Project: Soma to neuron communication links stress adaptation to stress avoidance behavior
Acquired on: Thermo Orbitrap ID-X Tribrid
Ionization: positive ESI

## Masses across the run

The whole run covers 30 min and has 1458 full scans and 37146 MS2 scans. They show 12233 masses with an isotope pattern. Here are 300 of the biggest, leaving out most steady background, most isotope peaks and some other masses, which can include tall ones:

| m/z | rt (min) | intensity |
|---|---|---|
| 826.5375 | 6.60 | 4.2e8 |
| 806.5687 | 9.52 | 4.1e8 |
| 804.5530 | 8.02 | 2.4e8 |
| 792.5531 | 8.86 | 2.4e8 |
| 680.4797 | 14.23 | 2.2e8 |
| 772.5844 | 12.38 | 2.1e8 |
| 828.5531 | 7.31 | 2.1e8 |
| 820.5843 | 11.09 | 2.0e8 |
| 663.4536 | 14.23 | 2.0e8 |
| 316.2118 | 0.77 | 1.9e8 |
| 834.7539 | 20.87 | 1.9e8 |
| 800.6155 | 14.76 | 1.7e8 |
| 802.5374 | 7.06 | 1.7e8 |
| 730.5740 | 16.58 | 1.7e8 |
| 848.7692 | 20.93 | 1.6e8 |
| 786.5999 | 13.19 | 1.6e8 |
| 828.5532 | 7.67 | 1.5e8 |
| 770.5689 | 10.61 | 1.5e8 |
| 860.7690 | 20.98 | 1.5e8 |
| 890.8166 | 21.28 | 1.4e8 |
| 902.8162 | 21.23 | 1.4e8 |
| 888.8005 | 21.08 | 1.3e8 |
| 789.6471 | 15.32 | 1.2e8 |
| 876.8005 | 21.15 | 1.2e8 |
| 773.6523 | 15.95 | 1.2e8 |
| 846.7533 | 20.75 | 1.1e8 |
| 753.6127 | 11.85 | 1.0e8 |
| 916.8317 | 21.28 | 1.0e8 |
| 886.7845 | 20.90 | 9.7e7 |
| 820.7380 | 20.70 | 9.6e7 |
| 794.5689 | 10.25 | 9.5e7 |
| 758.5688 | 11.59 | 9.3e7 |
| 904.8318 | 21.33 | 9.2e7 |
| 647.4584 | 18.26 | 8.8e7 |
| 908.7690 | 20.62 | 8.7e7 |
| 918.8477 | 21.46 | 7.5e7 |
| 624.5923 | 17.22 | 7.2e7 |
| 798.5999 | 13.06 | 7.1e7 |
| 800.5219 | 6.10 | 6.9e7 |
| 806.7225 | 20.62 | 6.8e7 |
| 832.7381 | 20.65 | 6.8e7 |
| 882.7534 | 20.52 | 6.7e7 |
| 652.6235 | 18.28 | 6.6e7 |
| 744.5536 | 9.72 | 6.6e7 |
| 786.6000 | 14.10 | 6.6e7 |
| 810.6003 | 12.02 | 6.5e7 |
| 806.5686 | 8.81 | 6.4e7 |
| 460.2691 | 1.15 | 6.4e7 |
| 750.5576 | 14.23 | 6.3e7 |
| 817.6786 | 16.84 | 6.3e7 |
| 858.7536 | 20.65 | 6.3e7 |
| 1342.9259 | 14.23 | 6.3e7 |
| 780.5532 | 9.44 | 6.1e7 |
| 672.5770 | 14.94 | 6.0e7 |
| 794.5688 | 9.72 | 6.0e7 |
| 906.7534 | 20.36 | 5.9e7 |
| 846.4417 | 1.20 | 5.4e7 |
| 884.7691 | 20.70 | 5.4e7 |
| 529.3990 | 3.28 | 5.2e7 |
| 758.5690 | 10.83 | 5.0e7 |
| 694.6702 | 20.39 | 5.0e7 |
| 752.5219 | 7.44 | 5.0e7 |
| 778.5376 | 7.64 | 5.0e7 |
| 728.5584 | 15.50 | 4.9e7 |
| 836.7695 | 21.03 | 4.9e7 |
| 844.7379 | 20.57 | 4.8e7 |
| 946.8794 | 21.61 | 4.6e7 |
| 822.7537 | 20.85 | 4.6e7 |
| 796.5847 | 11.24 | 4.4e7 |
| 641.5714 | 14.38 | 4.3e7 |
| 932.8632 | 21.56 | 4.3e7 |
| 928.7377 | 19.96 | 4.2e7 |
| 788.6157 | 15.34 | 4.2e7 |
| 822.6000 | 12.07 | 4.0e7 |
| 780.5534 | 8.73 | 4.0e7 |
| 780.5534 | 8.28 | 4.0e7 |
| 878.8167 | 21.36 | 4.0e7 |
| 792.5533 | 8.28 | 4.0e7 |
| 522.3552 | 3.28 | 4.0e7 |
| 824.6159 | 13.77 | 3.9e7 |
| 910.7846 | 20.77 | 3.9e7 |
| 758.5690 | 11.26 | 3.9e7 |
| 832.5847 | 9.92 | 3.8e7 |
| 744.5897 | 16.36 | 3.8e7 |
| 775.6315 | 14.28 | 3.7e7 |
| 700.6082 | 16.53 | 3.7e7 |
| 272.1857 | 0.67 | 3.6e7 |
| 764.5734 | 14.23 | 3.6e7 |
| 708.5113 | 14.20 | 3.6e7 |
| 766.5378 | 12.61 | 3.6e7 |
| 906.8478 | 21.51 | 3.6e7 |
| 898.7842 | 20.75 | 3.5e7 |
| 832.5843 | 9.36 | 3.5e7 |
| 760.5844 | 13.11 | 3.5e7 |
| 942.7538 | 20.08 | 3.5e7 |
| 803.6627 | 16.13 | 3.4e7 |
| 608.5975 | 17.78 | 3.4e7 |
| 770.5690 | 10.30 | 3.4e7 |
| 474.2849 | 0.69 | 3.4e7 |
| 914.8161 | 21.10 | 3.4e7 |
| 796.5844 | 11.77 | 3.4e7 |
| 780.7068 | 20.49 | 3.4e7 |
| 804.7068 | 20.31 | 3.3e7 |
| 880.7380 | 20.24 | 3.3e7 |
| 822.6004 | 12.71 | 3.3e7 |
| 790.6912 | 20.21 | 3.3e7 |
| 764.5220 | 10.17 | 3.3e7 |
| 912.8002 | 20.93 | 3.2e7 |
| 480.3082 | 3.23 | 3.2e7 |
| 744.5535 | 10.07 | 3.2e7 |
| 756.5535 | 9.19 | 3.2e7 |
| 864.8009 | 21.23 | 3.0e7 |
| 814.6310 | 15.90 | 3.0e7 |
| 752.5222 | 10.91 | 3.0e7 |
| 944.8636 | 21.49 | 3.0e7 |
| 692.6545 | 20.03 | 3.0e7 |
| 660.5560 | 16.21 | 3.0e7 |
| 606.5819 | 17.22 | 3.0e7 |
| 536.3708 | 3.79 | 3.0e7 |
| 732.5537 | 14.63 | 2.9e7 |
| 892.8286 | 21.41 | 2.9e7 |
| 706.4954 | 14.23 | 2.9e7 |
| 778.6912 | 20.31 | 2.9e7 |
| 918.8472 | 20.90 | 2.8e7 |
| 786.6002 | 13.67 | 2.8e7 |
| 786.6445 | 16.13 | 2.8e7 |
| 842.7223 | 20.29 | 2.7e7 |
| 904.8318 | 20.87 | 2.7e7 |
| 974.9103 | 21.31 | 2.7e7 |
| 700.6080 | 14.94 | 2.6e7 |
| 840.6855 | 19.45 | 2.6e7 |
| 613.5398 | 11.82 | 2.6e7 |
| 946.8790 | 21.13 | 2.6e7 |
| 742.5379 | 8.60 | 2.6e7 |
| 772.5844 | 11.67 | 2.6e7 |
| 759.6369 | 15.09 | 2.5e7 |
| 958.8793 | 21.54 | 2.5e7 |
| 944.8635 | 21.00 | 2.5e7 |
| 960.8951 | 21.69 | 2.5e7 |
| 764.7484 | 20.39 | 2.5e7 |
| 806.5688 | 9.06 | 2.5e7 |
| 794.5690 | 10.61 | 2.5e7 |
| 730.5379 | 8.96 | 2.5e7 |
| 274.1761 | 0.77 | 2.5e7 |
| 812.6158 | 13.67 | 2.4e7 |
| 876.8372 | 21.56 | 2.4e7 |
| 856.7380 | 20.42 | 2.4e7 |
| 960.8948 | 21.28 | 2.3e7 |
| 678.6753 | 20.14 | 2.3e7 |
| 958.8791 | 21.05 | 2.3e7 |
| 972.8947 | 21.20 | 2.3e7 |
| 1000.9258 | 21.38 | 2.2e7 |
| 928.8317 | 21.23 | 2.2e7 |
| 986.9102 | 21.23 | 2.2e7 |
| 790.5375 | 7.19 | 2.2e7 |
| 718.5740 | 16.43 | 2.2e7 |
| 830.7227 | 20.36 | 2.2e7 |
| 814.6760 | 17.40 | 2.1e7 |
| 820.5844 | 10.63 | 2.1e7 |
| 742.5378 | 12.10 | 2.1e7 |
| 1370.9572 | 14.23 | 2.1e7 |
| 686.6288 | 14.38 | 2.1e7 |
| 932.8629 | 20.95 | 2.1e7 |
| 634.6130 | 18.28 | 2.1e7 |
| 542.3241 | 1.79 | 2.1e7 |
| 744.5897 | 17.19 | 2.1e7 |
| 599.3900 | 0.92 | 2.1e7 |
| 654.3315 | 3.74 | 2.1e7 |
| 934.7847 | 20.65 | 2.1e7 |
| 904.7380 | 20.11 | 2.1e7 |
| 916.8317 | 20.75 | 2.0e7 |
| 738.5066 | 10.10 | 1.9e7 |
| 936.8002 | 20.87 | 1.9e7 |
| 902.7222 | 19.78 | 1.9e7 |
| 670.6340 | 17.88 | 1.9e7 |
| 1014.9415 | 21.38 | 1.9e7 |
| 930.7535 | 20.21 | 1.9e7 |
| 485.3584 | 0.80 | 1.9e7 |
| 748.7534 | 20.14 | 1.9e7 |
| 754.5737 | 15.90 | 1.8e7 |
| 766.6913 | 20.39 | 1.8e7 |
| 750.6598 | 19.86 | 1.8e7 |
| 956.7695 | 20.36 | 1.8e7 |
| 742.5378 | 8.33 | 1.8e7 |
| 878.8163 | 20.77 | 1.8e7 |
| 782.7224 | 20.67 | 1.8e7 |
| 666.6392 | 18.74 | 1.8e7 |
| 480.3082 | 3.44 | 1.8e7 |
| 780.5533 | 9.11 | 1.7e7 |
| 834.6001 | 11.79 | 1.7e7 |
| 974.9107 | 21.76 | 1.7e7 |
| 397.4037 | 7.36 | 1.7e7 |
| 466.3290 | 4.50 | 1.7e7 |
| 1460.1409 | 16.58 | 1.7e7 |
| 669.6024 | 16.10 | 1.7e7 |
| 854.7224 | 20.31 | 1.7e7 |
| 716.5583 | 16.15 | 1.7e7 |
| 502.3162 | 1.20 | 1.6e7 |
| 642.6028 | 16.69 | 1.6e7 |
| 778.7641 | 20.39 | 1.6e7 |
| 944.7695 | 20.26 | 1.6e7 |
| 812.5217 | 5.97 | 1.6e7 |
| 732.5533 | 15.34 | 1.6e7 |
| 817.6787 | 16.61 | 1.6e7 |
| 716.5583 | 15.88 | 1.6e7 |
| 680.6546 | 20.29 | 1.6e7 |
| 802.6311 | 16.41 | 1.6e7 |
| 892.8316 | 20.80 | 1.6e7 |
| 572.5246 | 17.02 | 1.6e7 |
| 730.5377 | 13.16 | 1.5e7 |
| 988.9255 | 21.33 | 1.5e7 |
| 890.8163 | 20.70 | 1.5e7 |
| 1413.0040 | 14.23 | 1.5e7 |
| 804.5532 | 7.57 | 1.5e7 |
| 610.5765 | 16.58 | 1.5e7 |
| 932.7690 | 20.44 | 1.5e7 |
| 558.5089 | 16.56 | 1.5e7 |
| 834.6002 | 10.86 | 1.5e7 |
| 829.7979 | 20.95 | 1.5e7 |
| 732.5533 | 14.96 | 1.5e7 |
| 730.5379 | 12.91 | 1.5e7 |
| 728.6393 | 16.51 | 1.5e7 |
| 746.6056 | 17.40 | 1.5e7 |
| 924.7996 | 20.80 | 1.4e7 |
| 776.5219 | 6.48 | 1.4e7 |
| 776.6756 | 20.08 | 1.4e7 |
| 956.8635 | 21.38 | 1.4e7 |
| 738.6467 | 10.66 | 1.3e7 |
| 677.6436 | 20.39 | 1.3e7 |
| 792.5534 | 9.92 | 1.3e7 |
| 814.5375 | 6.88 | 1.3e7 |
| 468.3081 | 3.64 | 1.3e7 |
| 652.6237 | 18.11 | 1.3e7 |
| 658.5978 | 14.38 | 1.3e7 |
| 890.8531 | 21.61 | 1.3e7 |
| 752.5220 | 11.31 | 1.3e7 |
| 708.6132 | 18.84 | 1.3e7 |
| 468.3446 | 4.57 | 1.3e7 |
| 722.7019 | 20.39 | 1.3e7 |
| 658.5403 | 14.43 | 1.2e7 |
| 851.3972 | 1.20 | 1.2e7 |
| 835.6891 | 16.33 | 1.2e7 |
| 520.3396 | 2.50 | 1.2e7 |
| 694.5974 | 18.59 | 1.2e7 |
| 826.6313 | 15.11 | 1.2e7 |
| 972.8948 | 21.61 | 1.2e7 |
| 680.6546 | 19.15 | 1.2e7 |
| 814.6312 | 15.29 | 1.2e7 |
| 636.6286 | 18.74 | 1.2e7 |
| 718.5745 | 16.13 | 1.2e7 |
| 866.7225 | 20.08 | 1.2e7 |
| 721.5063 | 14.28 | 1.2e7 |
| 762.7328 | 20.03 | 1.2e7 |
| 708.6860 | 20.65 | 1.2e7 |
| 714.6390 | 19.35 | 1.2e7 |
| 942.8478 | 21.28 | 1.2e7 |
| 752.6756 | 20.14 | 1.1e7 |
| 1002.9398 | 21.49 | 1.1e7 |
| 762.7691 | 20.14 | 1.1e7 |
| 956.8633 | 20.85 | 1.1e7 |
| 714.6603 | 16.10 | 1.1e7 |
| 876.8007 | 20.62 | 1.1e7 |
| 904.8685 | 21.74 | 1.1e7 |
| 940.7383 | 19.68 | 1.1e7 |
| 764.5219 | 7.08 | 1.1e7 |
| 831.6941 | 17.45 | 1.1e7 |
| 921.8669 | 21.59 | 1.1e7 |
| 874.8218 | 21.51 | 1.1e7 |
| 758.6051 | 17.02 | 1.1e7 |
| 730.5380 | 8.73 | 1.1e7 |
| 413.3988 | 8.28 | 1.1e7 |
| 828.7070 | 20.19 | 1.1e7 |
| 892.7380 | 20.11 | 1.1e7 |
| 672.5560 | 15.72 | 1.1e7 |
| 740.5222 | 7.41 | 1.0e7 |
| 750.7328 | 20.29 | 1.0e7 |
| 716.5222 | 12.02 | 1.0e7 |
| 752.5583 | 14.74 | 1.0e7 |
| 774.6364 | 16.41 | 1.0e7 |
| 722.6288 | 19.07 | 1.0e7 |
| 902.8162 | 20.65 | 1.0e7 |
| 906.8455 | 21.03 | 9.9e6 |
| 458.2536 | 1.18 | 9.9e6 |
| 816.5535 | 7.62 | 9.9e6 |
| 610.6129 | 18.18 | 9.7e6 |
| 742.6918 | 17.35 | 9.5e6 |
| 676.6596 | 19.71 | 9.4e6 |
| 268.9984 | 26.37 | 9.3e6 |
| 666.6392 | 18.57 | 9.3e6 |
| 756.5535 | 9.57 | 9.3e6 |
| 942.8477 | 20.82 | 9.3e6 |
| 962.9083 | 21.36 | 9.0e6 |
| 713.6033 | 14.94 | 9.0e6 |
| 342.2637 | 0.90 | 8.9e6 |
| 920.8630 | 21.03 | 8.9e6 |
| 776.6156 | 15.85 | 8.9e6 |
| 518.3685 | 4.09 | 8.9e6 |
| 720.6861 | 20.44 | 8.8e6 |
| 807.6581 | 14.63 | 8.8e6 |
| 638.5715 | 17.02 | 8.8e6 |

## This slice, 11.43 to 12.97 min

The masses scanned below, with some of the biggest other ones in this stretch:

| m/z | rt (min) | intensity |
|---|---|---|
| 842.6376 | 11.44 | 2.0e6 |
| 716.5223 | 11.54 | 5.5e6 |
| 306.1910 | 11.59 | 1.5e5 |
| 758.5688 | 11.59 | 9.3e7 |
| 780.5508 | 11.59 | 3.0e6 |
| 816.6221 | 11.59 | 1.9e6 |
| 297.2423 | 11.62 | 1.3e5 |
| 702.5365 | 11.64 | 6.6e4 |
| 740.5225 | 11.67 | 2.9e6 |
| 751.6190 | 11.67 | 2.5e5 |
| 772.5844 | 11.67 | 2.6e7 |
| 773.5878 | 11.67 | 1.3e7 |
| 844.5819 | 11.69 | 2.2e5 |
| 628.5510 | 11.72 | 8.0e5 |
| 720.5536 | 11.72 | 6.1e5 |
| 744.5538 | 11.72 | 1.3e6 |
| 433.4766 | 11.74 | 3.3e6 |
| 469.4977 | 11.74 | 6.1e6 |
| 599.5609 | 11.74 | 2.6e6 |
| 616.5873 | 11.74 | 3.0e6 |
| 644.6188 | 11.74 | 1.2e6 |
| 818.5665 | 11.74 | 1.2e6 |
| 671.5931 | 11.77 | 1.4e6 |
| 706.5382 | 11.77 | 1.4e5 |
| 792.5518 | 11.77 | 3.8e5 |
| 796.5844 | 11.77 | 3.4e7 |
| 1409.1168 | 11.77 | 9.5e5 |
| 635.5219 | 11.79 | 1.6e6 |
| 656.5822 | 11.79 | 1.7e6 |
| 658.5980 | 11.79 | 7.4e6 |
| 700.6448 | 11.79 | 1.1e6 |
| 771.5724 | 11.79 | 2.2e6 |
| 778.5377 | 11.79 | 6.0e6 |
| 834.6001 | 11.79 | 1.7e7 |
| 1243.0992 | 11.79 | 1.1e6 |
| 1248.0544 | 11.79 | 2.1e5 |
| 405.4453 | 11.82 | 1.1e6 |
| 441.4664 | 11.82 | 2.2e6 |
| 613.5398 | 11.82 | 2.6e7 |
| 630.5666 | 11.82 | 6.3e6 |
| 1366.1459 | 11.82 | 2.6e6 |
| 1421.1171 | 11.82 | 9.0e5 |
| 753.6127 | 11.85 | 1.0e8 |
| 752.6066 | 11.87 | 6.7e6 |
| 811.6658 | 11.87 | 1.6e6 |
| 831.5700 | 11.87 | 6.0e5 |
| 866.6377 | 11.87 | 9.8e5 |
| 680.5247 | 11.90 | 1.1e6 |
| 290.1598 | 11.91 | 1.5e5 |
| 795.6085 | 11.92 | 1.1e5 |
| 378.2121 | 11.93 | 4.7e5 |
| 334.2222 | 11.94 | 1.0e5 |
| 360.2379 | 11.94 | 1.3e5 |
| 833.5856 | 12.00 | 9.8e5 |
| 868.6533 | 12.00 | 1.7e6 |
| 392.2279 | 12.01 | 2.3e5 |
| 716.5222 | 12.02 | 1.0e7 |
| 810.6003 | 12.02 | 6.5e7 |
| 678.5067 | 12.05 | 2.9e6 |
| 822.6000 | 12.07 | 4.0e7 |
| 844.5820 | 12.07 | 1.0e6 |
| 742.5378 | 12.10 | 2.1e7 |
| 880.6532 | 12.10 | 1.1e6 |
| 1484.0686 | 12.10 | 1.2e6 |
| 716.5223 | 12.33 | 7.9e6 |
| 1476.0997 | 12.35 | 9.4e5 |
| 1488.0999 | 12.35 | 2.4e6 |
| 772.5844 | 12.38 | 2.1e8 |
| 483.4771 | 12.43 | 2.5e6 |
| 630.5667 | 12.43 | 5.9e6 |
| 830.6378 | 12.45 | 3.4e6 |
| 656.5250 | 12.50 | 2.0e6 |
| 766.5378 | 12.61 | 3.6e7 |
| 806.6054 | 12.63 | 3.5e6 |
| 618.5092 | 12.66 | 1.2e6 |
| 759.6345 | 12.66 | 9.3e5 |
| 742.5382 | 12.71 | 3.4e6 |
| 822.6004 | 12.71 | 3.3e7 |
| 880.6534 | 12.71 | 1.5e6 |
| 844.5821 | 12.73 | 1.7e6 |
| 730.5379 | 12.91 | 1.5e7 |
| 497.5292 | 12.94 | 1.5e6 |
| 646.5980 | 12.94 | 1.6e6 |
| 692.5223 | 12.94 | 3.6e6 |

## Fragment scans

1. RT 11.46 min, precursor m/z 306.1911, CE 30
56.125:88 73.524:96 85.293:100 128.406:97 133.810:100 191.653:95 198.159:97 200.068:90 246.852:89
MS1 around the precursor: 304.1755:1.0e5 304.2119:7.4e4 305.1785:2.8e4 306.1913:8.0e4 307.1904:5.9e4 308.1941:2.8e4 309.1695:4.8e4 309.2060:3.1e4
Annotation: Ion formula probably C14H28NO6+. This ion alone may not settle the call. Some main peaks are unassigned, so the spectrum may be mixed.

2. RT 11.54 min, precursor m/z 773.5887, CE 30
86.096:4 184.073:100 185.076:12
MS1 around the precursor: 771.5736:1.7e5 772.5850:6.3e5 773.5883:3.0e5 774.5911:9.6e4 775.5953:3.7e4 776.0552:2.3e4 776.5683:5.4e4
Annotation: Ion formula probably C43H83NO8P+.

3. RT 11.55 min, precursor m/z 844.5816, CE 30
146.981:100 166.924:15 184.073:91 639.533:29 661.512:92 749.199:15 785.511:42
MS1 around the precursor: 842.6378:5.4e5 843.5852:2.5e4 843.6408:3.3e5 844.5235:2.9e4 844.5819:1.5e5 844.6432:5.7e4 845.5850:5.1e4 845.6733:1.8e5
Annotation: Assigned ions: 661.512 C35H75NaO7P+, 639.533 C42H71O4+, 146.981 C2H5NaO4P+. Composition C47H84NNaO8P+; not identified further. Confidence 0.98.

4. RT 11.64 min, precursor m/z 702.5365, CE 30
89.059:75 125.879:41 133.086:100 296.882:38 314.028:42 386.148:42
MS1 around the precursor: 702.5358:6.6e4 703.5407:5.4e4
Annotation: Ion formula probably C35H76NO12+. This scan alone may not settle the call. Confidence 0.70.

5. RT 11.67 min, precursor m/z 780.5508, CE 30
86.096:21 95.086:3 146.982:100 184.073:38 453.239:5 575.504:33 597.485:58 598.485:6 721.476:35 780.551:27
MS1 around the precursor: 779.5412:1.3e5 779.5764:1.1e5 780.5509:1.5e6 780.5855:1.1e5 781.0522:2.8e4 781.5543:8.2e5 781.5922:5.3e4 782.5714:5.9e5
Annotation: Assigned product ions: 721.476 C39H71NaO8P+, 575.504 C37H67O4+, 146.982 C2H5NaO4P+, 86.096 C5H12N+. Composition C42H80NNaO8P+; not identified further. Confidence 0.99.

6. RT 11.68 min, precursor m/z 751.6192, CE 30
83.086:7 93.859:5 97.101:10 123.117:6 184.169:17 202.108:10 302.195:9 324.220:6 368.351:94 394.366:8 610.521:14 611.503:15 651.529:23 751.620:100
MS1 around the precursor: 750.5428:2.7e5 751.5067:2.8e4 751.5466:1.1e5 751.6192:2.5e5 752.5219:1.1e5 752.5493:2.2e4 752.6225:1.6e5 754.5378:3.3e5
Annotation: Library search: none. Formula: undetermined. Small ions: 97.101 C7H13+, 83.086 C6H11+.

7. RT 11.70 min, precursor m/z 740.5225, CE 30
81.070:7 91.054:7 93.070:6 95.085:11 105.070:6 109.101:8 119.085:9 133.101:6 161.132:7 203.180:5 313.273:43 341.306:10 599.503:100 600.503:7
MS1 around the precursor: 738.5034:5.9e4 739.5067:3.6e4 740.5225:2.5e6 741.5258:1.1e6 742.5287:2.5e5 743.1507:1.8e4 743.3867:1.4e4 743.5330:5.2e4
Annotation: Assigned ions: 599.503 C39H67O4+, 313.273 C19H37O3+, 119.085 C9H11+, 95.085 C7H11+. Fragments are those of a phosphatidylethanolamine. Mass fits PE 36:4, C41H74NO8P, as [M+H]+. Sum composition; the individual chains are not resolved.

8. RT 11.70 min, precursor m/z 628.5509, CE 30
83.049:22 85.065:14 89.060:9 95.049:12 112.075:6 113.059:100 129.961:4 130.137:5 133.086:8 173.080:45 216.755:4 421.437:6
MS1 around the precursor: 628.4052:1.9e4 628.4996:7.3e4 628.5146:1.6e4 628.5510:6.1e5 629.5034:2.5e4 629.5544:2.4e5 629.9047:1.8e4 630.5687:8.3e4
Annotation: Peaks explained: 173.080 C8H13O4+, 113.059 C6H9O2+, 95.049 C6H7O+, 85.065 C5H9O+, 83.049 C5H7O+. Ion formula probably C37H74NO6+. Confidence 0.85.

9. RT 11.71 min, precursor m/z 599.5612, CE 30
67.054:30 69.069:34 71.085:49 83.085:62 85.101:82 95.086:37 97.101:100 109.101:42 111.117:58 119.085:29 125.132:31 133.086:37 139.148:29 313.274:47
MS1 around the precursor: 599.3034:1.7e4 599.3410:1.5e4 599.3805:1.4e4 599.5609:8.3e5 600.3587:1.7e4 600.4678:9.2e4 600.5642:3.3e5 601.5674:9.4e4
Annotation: Fragments: 97.101 C7H13+, 85.101 C6H13+, 83.085 C6H11+. Likely formula C37H74O5 ([M+H]+, ion C37H75O5+). Confidence 0.78.

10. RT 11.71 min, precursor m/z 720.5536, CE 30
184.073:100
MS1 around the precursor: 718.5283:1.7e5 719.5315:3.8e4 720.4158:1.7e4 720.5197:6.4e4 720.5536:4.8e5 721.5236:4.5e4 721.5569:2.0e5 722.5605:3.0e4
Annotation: PC 31:0, C39H78NO8P, [M+H]+; phosphatidylcholine by its class-specific fragments.

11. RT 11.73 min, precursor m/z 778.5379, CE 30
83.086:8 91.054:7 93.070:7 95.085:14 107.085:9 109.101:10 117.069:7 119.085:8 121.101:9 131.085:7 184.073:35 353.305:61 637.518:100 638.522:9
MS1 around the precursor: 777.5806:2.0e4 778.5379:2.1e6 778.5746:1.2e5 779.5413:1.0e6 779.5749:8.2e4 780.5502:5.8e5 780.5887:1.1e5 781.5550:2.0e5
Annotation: Peaks explained: 637.518 C42H69O4+, 353.305 C22H41O3+, 184.073 C5H15NO4P+. Composition C44H77NO8P+; not identified further. Confidence 1.00.

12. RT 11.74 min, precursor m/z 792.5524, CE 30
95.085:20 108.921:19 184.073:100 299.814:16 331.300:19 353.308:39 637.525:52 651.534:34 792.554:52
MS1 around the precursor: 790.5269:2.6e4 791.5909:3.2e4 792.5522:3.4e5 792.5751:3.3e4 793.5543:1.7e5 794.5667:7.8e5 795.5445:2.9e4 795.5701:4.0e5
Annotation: Ion formula probably C43H80NNaO8P+. This ion alone may not settle the call. Confidence 0.85.

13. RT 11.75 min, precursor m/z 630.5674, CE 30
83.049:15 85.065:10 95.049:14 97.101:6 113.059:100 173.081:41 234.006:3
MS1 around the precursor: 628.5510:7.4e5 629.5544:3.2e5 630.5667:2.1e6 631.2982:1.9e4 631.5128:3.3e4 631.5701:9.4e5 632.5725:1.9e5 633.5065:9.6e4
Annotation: Assigned product ions: 173.081 C8H13O4+, 113.059 C6H9O2+, 83.049 C5H7O+. Likely formula C37H72O6 ([M+NH4]+, ion C37H76NO6+). Confidence 0.81.
Possible structures for C37H72O6 [M+NH4]+ (probability): 12% CC(=O)OC1CC(O)C(OC(C)CCCCCCCCCCCCCCCCCCCCCCCCCC(C)O)OC1C (in silico); 88% other

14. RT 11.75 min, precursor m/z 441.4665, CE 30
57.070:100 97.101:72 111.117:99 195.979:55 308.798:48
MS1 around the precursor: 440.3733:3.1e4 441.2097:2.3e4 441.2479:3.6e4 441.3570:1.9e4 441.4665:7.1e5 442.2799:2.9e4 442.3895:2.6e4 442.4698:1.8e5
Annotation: Likely formula C29H60O2 ([M+H]+, ion C29H61O2+). Confidence 0.72.
Possible structures for C29H60O2 [M+H]+ (probability): 18% Erythro-6,8-nonacosanediol, CCCCCCCCCCCCCCCCCCCCCC(O)CC(O)CCCCC; 6% nonacosane-1,10-diol, CCCCCCCCCCCCCCCCCCCC(O)CCCCCCCCCO; 5% nonacosane-3,10-diol, CCCCCCCCCCCCCCCCCCCC(O)CCCCCCC(O)CC; 4% nonacosane-1,15-diol, CCCCCCCCCCCCCCC(O)CCCCCCCCCCCCCCO; 3% 8-heptyl-10,15,18-trimethylnonadecane-1,13-diol, CCCCCCCC(CCCCCCCO)CC(C)CCC(O)CC(C)CCC(C)C; 64% other

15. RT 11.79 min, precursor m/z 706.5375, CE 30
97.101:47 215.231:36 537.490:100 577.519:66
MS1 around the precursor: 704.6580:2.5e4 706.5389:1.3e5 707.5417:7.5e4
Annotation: Assigned ions: 577.519 C37H69O4+, 97.101 C7H13+. Ion formula probably C38H77NO8P+. Confidence 0.72. Class: Glycerophospholipids.

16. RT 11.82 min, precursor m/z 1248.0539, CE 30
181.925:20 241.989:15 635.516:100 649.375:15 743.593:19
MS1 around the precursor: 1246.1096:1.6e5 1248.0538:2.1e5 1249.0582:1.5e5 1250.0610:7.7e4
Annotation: Comes out with scan 13, and together they fit one molecule, C37H72O6, as [M+NH4]+ there and [2M+Na]+ here. The ion is then C74H144NaO12+.

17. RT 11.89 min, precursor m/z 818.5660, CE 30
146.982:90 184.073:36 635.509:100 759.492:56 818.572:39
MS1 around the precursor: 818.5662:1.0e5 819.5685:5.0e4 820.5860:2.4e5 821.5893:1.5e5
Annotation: Fragment formulas: 759.492 C42H73NaO8P+, 146.982 C2H5NaO4P+. Ion formula probably C45H82NNaO8P+. Confidence 0.86.

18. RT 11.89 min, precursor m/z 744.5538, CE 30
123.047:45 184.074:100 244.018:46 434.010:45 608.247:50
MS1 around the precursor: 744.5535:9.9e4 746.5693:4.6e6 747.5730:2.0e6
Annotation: Ion formula probably C41H79NO8P+.

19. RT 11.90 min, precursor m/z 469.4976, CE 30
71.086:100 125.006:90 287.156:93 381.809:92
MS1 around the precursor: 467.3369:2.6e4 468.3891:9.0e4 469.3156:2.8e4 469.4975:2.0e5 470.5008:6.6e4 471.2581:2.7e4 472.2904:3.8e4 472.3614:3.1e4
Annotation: Ion formula probably C31H65O2+. This scan alone may not settle the call. Some main peaks are unassigned, so the spectrum may be mixed.

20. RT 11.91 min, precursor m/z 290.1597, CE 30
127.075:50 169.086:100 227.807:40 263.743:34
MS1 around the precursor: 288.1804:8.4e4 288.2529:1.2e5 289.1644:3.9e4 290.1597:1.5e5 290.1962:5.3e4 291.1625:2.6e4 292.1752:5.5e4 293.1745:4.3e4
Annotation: Assigned product ions: 169.086 C9H13O3+, 127.075 C7H11O2+. Ion formula probably C13H24NO6+. Confidence 0.85.

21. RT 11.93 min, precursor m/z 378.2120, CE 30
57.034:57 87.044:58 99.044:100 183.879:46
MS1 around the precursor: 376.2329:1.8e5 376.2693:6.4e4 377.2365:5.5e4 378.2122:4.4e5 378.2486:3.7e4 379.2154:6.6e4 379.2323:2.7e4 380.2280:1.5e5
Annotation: Ion formula probably C17H32NO8+. This scan alone may not settle the call. Confidence 0.89.

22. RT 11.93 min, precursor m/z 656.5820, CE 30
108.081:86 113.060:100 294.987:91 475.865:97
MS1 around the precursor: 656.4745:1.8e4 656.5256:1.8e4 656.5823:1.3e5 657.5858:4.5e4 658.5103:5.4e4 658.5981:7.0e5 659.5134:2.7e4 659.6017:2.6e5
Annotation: Ion formula probably C39H78NO6+. This scan alone may not settle the call. Some main peaks are unassigned, so the spectrum may be mixed.

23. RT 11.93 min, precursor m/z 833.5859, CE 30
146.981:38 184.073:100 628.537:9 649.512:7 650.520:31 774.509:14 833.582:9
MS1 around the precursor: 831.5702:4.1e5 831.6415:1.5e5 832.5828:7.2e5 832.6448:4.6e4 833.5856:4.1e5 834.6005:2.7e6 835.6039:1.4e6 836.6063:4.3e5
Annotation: Composition C46H84NNaO8P+; not identified further. Confidence 0.95. Class: Glycerophospholipids. What was isolated is the M+1 isotope of that ion.

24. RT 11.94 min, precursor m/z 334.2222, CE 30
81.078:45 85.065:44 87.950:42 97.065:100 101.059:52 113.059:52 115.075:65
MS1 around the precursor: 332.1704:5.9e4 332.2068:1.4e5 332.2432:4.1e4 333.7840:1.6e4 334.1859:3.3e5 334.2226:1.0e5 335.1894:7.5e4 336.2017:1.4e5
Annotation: Peaks explained: 115.075 C6H11O2+, 101.059 C5H9O2+, 97.065 C6H9O+. Ion formula probably C16H32NO6+. Confidence 0.89. The spectrum may be mixed.

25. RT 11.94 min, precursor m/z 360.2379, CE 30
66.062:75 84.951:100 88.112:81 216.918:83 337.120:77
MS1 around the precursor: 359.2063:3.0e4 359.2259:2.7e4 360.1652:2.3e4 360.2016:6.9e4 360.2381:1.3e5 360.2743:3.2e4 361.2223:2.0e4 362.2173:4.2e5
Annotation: Ion formula probably C18H34NO6+. This ion alone may not settle the call. Some main peaks are unassigned, so the spectrum may be mixed.

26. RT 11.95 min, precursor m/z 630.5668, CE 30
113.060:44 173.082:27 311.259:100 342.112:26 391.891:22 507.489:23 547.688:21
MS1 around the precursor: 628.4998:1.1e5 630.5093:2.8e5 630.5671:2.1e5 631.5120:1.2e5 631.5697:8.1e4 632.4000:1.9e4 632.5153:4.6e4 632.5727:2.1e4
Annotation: Composition C37H76NO6+; not identified further. This ion alone may not settle the call. The spectrum may be mixed.

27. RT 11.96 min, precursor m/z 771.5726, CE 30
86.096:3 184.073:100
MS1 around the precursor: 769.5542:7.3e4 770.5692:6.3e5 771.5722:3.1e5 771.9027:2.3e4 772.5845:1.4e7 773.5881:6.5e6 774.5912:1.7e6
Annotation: [M+H]+ of C43H80NO8P; a weak lead is PE-NMe2(18:2(9Z,12Z)/18:1(9Z)), CCCCCC=CCC=CCCCCCCCC(=O)OCC(COP(=O)(O)OCCN(C)C)OC(=O)CCCCCCCC=CCCCCCCCC or something close to it. What was isolated is the M+1 isotope of that ion. Confidence 0.52.

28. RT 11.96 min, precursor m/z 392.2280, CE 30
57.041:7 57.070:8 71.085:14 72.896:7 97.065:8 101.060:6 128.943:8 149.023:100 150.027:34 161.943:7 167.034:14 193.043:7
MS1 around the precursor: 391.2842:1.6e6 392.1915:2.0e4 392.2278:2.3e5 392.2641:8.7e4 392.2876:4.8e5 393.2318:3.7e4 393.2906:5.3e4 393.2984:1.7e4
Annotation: Ion formula probably C18H34NO8+. The call may need more than this one scan. Confidence 0.73. The spectrum may be mixed.

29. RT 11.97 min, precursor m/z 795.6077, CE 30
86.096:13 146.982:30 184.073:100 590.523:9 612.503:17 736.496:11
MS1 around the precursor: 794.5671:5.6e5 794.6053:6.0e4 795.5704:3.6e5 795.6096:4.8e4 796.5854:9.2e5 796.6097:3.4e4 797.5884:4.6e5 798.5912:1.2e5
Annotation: Probably PC O-38:5, C46H84NO7P, as [M+H]+. What was isolated is the M+1 isotope of that ion. Confidence 0.85. The spectrum may be mixed.

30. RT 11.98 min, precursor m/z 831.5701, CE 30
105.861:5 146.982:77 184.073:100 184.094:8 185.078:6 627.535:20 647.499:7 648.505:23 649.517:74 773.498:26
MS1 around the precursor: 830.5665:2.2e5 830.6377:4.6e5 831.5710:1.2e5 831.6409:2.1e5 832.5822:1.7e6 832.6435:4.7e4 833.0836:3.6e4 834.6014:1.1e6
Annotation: Composition C46H82NNaO8P+; not identified further. What was isolated is the M+1 isotope of that ion. Confidence 0.93. The spectrum may be mixed.

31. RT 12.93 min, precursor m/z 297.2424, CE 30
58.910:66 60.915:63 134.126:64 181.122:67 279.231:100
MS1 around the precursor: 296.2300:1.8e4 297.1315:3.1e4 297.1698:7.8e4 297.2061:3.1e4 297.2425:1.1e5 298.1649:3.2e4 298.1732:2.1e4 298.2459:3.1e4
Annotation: Assigned product ions: 279.231 C18H31O2+, 181.122 C11H17O2+. Likely formula C18H32O3 ([M+H]+, ion C18H33O3+). Some main peaks are unassigned, so the spectrum may be mixed. The spectrum may be mixed.

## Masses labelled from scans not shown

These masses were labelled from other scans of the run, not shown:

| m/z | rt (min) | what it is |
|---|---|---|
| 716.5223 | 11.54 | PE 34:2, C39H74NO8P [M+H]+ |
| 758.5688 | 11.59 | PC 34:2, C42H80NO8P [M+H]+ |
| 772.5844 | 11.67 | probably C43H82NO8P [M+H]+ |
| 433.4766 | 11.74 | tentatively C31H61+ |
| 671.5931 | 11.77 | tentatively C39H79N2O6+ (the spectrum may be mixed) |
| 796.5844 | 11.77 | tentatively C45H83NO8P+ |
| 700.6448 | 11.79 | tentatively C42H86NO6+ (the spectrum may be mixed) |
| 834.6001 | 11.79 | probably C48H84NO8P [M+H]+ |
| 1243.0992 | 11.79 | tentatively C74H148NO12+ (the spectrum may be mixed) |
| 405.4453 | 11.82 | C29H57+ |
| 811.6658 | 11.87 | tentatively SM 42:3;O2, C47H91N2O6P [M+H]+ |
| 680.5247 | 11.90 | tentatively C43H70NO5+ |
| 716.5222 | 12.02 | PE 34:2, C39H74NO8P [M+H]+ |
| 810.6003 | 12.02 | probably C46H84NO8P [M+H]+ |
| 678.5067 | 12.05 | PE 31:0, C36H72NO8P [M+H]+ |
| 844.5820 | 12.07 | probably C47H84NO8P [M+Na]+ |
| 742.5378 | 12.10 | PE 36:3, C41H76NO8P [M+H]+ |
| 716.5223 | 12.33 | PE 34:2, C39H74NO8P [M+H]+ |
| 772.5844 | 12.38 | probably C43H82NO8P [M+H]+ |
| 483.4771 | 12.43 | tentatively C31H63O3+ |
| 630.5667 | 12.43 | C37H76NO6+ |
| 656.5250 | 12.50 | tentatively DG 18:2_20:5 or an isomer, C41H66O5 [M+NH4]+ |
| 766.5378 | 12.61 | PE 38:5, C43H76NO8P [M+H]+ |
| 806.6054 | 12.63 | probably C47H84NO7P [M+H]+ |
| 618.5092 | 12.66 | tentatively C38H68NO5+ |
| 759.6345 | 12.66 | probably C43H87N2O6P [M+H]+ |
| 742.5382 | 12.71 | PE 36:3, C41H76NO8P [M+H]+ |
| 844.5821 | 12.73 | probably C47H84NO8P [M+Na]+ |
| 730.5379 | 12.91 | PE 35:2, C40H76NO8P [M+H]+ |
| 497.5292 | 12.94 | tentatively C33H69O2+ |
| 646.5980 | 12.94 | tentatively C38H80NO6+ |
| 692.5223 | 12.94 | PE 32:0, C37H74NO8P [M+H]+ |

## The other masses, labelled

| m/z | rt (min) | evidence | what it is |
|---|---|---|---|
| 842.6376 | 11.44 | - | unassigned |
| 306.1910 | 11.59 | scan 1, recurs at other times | tentatively C14H28NO6+ (the spectrum may be mixed) (perhaps background, or a peak's tail) |
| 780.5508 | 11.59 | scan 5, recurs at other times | C42H80NNaO8P+ (perhaps background, or a peak's tail) |
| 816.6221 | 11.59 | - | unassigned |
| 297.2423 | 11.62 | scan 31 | probably C18H32O3 [M+H]+ (the spectrum may be mixed) |
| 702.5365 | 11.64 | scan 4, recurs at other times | tentatively C35H76NO12+ (perhaps background, or a peak's tail) |
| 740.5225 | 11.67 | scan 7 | PE 36:4, C41H74NO8P [M+H]+ |
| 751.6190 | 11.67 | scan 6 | unassigned |
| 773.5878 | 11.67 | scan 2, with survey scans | probably an isotope peak of 772.5844 |
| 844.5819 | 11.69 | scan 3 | C47H84NNaO8P+ |
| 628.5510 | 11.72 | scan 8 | tentatively C37H74NO6+ |
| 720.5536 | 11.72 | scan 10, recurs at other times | PC 31:0, C39H78NO8P [M+H]+ (perhaps background, or a peak's tail) |
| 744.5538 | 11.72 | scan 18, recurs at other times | tentatively C41H79NO8P+ (perhaps background, or a peak's tail) |
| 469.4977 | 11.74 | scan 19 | tentatively C31H65O2+ (the spectrum may be mixed) |
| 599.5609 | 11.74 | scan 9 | probably C37H74O5 [M+H]+ |
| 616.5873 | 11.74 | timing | probably [M+NH4]+ of the molecule that gives 599.5609 (C37H74O5) |
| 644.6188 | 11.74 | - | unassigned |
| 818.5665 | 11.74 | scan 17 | tentatively C45H82NNaO8P+ |
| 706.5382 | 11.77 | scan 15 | tentatively C38H77NO8P+ |
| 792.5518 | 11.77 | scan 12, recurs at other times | tentatively C43H80NNaO8P+ (perhaps background, or a peak's tail) |
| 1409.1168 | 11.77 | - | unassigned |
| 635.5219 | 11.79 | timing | probably [M+Na]+ of the molecule that gives 630.5666 (C37H72O6) |
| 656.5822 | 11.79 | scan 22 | tentatively C39H78NO6+ (the spectrum may be mixed) |
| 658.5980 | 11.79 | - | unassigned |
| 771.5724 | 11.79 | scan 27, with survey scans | probably an isotope peak of 770.5690 |
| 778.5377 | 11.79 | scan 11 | C44H77NO8P+ |
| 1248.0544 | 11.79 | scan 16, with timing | probably [2M+Na]+ of the molecule that gives 630.5666 (C37H72O6) |
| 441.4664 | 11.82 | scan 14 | probably C29H60O2 [M+H]+ |
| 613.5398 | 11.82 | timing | probably [M+H]+ of the molecule that gives 630.5666 (C37H72O6) |
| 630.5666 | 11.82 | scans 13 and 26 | probably C37H72O6 [M+NH4]+ |
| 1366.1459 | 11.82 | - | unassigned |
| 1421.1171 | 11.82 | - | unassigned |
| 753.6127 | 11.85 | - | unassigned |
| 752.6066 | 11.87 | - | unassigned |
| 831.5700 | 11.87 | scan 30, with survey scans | probably an isotope peak of 830.5667 |
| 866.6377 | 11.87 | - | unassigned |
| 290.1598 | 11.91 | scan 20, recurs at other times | tentatively C13H24NO6+ (perhaps background, or a peak's tail) |
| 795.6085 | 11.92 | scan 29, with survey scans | probably an isotope peak of 794.6052 |
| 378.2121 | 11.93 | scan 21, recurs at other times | tentatively C17H32NO8+ (perhaps background, or a peak's tail) |
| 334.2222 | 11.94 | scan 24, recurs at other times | tentatively C16H32NO6+ (the spectrum may be mixed) (perhaps background, or a peak's tail) |
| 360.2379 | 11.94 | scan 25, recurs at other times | tentatively C18H34NO6+ (the spectrum may be mixed) (perhaps background, or a peak's tail) |
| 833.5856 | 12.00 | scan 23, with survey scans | probably an isotope peak of 832.5821 |
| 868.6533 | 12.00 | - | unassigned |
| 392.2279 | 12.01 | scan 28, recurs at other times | tentatively C18H34NO8+ (the spectrum may be mixed) (perhaps background, or a peak's tail) |
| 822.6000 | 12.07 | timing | probably [M+H]+ of the molecule that gives 844.5820 (C47H84NO8P) |
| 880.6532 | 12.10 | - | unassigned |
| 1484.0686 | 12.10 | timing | probably [2M+H]+ of the molecule that gives 742.5378 (PE 36:3) |
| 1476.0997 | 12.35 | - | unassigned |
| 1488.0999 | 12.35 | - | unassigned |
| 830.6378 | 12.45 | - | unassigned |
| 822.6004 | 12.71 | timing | probably [M+H]+ of the molecule that gives 844.5821 (C47H84NO8P) |
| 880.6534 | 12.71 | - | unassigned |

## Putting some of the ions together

- At 11.74 min, 2 masses probably come from one molecule, C37H74O5: 599.5609 [M+H]+ and 616.5873 [M+NH4]+.
- At 11.82 min, 4 masses probably come from one molecule, C37H72O6: 630.5666 [M+NH4]+, 613.5398 [M+H]+, 635.5219 [M+Na]+ and 1248.0544 [2M+Na]+.
- At 12.07 min, 2 masses probably come from one molecule, C47H84NO8P: 844.5820 [M+Na]+ and 822.6000 [M+H]+.
- At 12.10 min, 2 masses probably come from one molecule, PE 36:3 (C41H76NO8P): 742.5378 [M+H]+ and 1484.0686 [2M+H]+.
- At 12.73 min, 2 masses probably come from one molecule, C47H84NO8P: 844.5821 [M+Na]+ and 822.6004 [M+H]+.